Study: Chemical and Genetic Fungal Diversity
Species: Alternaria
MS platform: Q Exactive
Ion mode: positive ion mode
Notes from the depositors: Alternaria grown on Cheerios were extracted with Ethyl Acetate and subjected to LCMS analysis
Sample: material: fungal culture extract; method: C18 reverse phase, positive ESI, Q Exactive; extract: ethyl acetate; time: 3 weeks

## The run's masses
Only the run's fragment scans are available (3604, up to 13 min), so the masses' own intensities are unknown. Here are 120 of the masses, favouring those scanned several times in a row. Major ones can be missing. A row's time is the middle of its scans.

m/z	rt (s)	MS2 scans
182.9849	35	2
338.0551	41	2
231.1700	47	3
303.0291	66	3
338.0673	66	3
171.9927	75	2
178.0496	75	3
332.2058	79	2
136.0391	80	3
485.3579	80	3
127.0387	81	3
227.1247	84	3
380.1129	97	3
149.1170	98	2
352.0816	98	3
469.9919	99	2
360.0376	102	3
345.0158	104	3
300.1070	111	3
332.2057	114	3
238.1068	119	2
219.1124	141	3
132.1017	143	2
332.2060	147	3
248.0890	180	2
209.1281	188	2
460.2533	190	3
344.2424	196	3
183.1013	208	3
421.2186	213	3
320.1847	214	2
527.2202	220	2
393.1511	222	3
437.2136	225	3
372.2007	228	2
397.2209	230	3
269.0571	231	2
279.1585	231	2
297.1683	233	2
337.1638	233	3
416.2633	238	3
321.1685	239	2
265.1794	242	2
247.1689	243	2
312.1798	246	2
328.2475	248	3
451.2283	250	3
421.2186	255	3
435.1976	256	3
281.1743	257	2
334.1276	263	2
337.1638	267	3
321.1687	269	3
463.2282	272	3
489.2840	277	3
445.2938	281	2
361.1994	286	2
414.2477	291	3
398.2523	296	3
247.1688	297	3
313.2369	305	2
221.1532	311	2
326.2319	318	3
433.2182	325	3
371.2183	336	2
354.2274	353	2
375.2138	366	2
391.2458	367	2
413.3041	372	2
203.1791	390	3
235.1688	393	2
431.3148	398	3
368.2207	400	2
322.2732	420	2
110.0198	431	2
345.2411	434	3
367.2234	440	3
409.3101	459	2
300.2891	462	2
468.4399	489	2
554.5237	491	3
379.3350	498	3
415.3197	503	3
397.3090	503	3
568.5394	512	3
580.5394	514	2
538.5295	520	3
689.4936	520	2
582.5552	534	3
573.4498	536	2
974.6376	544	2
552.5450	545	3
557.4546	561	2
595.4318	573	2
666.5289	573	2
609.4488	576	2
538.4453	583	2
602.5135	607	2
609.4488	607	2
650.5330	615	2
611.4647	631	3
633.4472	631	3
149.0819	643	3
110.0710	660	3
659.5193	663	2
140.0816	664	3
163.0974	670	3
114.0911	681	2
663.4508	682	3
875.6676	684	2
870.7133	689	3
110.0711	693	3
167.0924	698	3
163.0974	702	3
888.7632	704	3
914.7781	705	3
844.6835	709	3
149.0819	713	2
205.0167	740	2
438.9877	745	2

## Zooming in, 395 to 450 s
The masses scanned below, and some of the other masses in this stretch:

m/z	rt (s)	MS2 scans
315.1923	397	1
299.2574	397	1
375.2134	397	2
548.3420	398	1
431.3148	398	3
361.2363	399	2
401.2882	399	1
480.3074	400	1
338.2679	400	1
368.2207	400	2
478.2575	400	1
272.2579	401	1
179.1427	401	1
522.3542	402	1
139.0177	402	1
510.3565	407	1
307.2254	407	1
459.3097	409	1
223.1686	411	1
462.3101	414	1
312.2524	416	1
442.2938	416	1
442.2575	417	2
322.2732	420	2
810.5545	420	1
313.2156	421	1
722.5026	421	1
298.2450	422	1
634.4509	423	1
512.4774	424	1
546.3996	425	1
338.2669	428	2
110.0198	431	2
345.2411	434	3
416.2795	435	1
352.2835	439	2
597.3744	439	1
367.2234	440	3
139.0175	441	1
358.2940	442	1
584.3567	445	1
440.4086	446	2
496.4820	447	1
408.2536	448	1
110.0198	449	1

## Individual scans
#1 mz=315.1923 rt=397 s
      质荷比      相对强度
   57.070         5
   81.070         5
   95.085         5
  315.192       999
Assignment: Likely formula C18H28O3 ([M+Na]+, ion C18H28NaO3+). This scan alone may not settle the call. Confidence 0.75.
Assigned peaks: 315.192: precursor | 95.085: C7H11+ | 81.070: C6H9+ | 57.070: C4H9+

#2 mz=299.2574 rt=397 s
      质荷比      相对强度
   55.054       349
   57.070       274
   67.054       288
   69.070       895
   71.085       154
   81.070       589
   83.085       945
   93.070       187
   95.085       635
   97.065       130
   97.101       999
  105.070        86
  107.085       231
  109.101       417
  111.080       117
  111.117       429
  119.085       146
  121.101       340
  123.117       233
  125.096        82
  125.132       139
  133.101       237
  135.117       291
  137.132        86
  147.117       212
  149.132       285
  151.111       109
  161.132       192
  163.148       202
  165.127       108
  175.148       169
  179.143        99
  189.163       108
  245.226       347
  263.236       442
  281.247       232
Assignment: The ion is C18H35O3+. Confidence 1.00.
Assigned peaks: 281.247: C18H33O2+ | 263.236: C18H31O+ | 245.226: C18H29+ | 163.148: C12H19+ | 161.132: C12H17+ | 151.111: C10H15O+ | 149.132: C11H17+ | 137.132: C10H17+ | 135.117: C10H15+ | 125.132: C9H17+ | 125.096: C8H13O+ | 123.117: C9H15+ | 119.085: C9H11+ | 111.117: C8H15+ | 111.080: C7H11O+ | 109.101: C8H13+ | 107.085: C8H11+ | 105.070: C8H9+ | 97.101: C7H13+ | 97.065: C6H9O+ | 95.085: C7H11+ | 93.070: C7H9+ | 83.085: C6H11+ | 81.070: C6H9+ | 71.085: C5H11+ | 69.070: C5H9+ | 67.054: C5H7+ | 57.070: C4H9+ | 55.054: C4H7+

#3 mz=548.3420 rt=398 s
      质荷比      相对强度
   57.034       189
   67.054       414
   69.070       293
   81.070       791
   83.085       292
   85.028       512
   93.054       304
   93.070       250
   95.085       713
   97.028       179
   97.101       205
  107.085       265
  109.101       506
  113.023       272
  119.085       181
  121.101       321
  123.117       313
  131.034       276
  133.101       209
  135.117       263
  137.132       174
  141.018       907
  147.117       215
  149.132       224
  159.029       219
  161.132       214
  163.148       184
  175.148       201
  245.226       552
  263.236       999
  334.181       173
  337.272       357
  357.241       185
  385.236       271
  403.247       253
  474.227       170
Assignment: Likely formula C27H46O10 ([M+NH4]+, ion C27H50NO10+). Confidence 0.95. Class: Fatty Acyls.
Assigned peaks: 403.247: C24H35O5+ | 385.236: C24H33O4+ | 337.272: C21H37O3+ | 263.236: C18H31O+ | 245.226: C18H29+ | 175.148: C13H19+ | 163.148: C12H19+ | 161.132: C12H17+ | 159.029: C6H7O5+ | 149.132: C11H17+ | 141.018: C6H5O4+ | 137.132: C10H17+ | 135.117: C10H15+ | 131.034: C5H7O4+ | 123.117: C9H15+ | 119.085: C9H11+ | 113.023: C5H5O3+ | 109.101: C8H13+ | 107.085: C8H11+ | 97.101: C7H13+ | 97.028: C5H5O2+ | 95.085: C7H11+ | 93.070: C7H9+ | 93.054: C3H9O3+ | 85.028: C4H5O2+ | 83.085: C6H11+ | 81.070: C6H9+ | 69.070: C5H9+ | 67.054: C5H7+ | 57.034: C3H5O+
Structure candidates for C27H46O10 [M+NH4]+, most likely first: CCCCCC=CCC=CCCCCCCCC(=O)OCC(O)COC1OC(C(=O)O)C(O)C(O)C1O, p=0.19 | not listed, p=0.81

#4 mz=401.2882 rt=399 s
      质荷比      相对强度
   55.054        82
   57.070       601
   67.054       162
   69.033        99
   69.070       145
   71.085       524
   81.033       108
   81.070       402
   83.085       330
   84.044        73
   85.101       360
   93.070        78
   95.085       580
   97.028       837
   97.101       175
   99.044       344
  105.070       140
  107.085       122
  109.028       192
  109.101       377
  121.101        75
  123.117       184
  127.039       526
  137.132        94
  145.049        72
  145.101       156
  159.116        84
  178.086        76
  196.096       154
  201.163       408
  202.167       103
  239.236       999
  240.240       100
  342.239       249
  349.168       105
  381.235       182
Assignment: The ion is C22H41O6+. Confidence 1.00.
Assigned peaks: 239.236: C16H31O+ | 201.163: C15H21+ | 159.116: C12H15+ | 145.101: C11H13+ | 145.049: C6H9O4+ | 137.132: C10H17+ | 127.039: C6H7O3+ | 123.117: C9H15+ | 109.101: C8H13+ | 109.028: C6H5O2+ | 107.085: C8H11+ | 105.070: C8H9+ | 99.044: C5H7O2+ | 97.101: C7H13+ | 97.028: C5H5O2+ | 95.085: C7H11+ | 93.070: C7H9+ | 85.101: C6H13+ | 83.085: C6H11+ | 81.070: C6H9+ | 81.033: C5H5O+ | 71.085: C5H11+ | 69.070: C5H9+ | 69.033: C4H5O+ | 67.054: C5H7+ | 57.070: C4H9+ | 55.054: C4H7+

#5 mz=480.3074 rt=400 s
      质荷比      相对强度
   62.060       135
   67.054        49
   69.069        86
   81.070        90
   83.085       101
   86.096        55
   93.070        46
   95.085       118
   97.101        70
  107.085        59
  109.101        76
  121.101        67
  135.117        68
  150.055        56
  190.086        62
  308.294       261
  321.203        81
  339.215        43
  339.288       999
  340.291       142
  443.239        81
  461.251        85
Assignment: LPE 18:1, C23H46NO7P, [M+H]+; lysophosphatidylethanolamine by its class-specific fragments.
Assigned peaks: 339.288: C21H39O3+ | 308.294: C20H38NO+ | 190.086: C11H12NO2+ | 150.055: C8H8NO2+ | 135.117: C10H15+ | 109.101: C8H13+ | 107.085: C8H11+ | 97.101: C7H13+ | 95.085: C7H11+ | 93.070: C7H9+ | 83.085: C6H11+ | 81.070: C6H9+ | 69.069: C5H9+ | 67.054: C5H7+ | 62.060: C2H8NO+

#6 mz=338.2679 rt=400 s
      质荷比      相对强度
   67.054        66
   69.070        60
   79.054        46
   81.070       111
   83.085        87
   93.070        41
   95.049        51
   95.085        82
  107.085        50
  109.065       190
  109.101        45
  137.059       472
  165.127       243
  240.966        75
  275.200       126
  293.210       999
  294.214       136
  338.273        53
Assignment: The ion is C20H36NO3+. Confidence 0.99.
Assigned peaks: 293.210: C18H29O3+ | 275.200: C18H27O2+ | 165.127: C11H17O+ | 137.059: C8H9O2+ | 109.101: C8H13+ | 109.065: C7H9O+ | 107.085: C8H11+ | 95.085: C7H11+ | 95.049: C6H7O+ | 93.070: C7H9+ | 83.085: C6H11+ | 81.070: C6H9+ | 79.054: C6H7+ | 69.070: C5H9+ | 67.054: C5H7+

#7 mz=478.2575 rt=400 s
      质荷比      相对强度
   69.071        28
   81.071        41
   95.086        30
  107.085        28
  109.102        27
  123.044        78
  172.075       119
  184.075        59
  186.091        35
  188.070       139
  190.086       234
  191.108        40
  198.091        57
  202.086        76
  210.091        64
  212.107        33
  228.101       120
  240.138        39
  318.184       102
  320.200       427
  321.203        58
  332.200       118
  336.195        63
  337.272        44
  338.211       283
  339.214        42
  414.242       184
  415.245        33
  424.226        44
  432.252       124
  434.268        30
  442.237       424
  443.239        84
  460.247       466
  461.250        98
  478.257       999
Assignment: Tentative composition C29H36NO5+. Confidence 0.86.
Assigned peaks: 478.257: precursor | 460.247: C29H34NO4+ | 442.237: C29H32NO3+ | 434.268: C28H36NO3+ | 432.252: C28H34NO3+ | 424.226: C29H30NO2+ | 414.242: C28H32NO2+ | 338.211: C22H28NO2+ | 336.195: C22H26NO2+ | 332.200: C23H26NO+ | 320.200: C22H26NO+ | 318.184: C22H24NO+ | 240.138: C16H18NO+ | 228.101: C14H14NO2+ | 212.107: C14H14NO+ | 210.091: C14H12NO+ | 202.086: C12H12NO2+ | 198.091: C13H12NO+ | 190.086: C11H12NO2+ | 188.070: C11H10NO2+ | 186.091: C12H12NO+ | 184.075: C12H10NO+ | 172.075: C11H10NO+ | 123.044: C7H7O2+ | 107.085: C8H11+ | 81.071: C6H9+ | 69.071: C5H9+

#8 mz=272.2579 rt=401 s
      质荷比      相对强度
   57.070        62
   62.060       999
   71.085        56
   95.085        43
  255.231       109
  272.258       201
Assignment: Level 3: NAE 14:0 | C16H33NO2 | [M+H]+.
Assigned peaks: 272.258: precursor | 255.231: C16H31O2+ | 95.085: C7H11+ | 71.085: C5H11+ | 62.060: C2H8NO+ | 57.070: C4H9+

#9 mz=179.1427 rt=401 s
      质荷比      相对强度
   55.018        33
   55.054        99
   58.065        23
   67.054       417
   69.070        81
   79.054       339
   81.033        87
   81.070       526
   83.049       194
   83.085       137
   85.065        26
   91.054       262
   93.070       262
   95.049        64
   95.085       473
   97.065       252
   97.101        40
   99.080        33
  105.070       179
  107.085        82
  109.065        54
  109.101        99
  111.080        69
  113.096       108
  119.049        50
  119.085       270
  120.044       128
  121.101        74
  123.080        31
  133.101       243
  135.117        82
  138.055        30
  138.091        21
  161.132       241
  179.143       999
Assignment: The ion is C12H19O+. Confidence 1.00.
Assigned peaks: 179.143: precursor | 161.132: C12H17+ | 135.117: C10H15+ | 123.080: C8H11O+ | 119.085: C9H11+ | 113.096: C7H13O+ | 111.080: C7H11O+ | 109.101: C8H13+ | 109.065: C7H9O+ | 107.085: C8H11+ | 105.070: C8H9+ | 99.080: C6H11O+ | 97.101: C7H13+ | 97.065: C6H9O+ | 95.085: C7H11+ | 95.049: C6H7O+ | 93.070: C7H9+ | 91.054: C7H7+ | 85.065: C5H9O+ | 83.085: C6H11+ | 83.049: C5H7O+ | 81.070: C6H9+ | 81.033: C5H5O+ | 79.054: C6H7+ | 69.070: C5H9+ | 67.054: C5H7+ | 55.054: C4H7+ | 55.018: C3H3O+

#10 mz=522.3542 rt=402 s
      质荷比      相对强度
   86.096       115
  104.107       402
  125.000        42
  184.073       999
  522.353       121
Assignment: Level 3: LPC 18:1 | C26H52NO7P | [M+H]+.
Assigned peaks: 522.353: precursor | 184.073: C5H15NO4P+ | 125.000: C2H6O4P+ | 104.107: C5H14NO+ | 86.096: C5H12N+

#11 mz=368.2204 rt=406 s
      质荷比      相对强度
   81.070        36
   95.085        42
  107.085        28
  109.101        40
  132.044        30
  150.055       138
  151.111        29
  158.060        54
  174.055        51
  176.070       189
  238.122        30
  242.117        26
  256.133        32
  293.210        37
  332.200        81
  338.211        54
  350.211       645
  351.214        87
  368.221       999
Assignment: The ion is C23H30NO3+. Confidence 1.00.
Assigned peaks: 368.221: precursor | 350.211: C23H28NO2+ | 338.211: C22H28NO2+ | 332.200: C23H26NO+ | 256.133: C16H18NO2+ | 242.117: C15H16NO2+ | 238.122: C16H16NO+ | 176.070: C10H10NO2+ | 174.055: C10H8NO2+ | 158.060: C10H8NO+ | 151.111: C10H15O+ | 150.055: C8H8NO2+ | 132.044: C8H6NO+ | 109.101: C8H13+ | 107.085: C8H11+ | 95.085: C7H11+ | 81.070: C6H9+

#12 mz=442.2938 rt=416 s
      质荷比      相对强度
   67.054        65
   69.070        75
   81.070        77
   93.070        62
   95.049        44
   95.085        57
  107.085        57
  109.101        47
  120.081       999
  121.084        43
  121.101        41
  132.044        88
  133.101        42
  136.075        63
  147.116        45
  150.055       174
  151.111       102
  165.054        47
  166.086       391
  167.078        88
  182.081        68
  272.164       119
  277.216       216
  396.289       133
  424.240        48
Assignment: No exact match. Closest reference: FA 18:3 amide of phenylalanine ([M+H]+ 426.3003), shifted by +15.9949 (+O). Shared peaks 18, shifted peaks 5. That gives C27H39NO4 ([M+H]+). The link is tentative.
Assigned peaks: 396.289: C26H38NO2+ | 277.216: C18H29O2+ | 182.081: C9H12NO3+ | 166.086: C9H12NO2+ | 165.054: C9H9O3+ | 151.111: C10H15O+ | 136.075: C8H10NO+ | 120.081: C8H10N+ | 109.101: C8H13+ | 107.085: C8H11+ | 95.085: C7H11+ | 95.049: C6H7O+ | 93.070: C7H9+ | 81.070: C6H9+ | 69.070: C5H9+ | 67.054: C5H7+

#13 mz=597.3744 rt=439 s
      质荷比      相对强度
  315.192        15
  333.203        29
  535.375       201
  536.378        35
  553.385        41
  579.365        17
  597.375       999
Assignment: Likely formula C34H54O7 ([M+Na]+, ion C34H54NaO7+). Confidence 0.99.
Assigned peaks: 597.375: precursor | 579.365: C34H52NaO6+ | 553.385: C33H54NaO5+ | 535.375: C33H52NaO4+ | 333.203: C18H30NaO4+ | 315.192: C18H28NaO3+

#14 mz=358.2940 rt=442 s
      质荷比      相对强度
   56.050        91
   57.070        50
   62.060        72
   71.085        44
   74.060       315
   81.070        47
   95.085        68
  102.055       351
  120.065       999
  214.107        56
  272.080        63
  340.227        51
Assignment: Level 3: C20H39NO4 | [M+H]+ | Thr-C16:0 or isomer | CCCCCCCCCCCCCCCC(=O)NC(C(=O)O)C(C)O The spectrum does not separate it from CCCCCCCCCCCCCCCC(=O)NC(CCO)C(=O)O.
Assigned peaks: 120.065: C4H10NO3+ | 102.055: C4H8NO2+ | 95.085: C7H11+ | 81.070: C6H9+ | 74.060: C3H8NO+ | 71.085: C5H11+ | 57.070: C4H9+ | 56.050: C3H6N+

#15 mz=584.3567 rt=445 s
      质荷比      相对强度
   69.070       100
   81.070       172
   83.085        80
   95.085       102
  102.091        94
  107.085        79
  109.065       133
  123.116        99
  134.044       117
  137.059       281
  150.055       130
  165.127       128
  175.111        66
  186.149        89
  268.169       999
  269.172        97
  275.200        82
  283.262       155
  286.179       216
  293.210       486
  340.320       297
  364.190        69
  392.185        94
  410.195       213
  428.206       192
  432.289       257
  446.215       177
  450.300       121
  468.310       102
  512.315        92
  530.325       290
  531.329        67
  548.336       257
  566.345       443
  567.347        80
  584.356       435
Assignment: Tentative composition C34H50NO7+. Confidence 0.77.
Assigned peaks: 584.356: precursor | 566.345: C34H48NO6+ | 548.336: C34H46NO5+ | 530.325: C34H44NO4+ | 512.315: C34H42NO3+ | 468.310: C29H42NO4+ | 450.300: C29H40NO3+ | 446.215: C24H32NO7+ | 432.289: C29H38NO2+ | 428.206: C24H30NO6+ | 410.195: C24H28NO5+ | 364.190: C23H26NO3+ | 340.320: C21H42NO2+ | 293.210: C18H29O3+ | 286.179: C18H24NO2+ | 283.262: C18H35O2+ | 275.200: C18H27O2+ | 268.169: C18H22NO+ | 186.149: C10H20NO2+ | 175.111: C12H15O+ | 165.127: C11H17O+ | 150.055: C8H8NO2+ | 137.059: C8H9O2+ | 134.044: C4H8NO4+ | 123.116: C9H15+ | 109.065: C7H9O+ | 107.085: C8H11+ | 102.091: C5H12NO+ | 95.085: C7H11+ | 83.085: C6H11+ | 81.070: C6H9+ | 69.070: C5H9+

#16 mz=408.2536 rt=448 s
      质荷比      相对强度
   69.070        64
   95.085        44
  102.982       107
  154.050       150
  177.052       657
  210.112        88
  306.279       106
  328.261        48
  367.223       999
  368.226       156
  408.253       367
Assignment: By mass alone: 154.050 C7H8NO3+, 69.070 C5H9+.

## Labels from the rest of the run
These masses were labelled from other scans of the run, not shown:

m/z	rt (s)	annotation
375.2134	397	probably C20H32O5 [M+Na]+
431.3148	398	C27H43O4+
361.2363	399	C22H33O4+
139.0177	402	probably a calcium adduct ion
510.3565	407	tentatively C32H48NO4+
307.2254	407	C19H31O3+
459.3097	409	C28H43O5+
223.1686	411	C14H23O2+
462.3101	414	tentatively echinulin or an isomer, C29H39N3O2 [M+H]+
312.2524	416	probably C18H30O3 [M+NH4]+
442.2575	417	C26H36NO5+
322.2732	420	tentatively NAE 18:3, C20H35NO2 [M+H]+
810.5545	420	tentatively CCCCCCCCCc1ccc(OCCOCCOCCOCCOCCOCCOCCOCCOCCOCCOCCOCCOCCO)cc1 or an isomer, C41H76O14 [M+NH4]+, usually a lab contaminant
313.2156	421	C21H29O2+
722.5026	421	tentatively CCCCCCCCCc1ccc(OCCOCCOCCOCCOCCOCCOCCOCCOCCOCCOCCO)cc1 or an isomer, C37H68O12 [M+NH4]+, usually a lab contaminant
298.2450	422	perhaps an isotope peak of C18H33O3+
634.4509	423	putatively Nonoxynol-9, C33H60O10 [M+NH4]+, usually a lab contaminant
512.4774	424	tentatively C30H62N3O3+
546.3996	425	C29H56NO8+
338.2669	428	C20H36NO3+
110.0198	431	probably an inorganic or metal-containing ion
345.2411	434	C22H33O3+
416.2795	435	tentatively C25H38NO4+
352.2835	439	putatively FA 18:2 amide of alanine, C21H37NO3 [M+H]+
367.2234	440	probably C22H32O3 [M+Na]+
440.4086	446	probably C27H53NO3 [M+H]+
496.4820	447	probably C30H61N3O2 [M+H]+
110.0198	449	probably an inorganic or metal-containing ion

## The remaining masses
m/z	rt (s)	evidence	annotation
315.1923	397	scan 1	probably C18H28O3 [M+Na]+
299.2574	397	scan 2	C18H35O3+
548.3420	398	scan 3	probably C27H46O10 [M+NH4]+
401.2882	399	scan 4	C22H41O6+
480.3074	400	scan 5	LPE 18:1, C23H46NO7P [M+H]+
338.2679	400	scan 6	C20H36NO3+
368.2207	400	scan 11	C23H30NO3+
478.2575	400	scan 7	tentatively C29H36NO5+
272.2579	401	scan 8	NAE 14:0, C16H33NO2 [M+H]+
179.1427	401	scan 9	C12H19O+
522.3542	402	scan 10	LPC 18:1, C26H52NO7P [M+H]+
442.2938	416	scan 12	probably C27H39NO4 [M+H]+
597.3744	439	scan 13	probably C34H54O7 [M+Na]+
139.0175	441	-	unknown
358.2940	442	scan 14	tentatively Thr-C16:0 or an isomer, C20H39NO4 [M+H]+
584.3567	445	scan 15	tentatively C34H50NO7+
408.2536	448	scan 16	unknown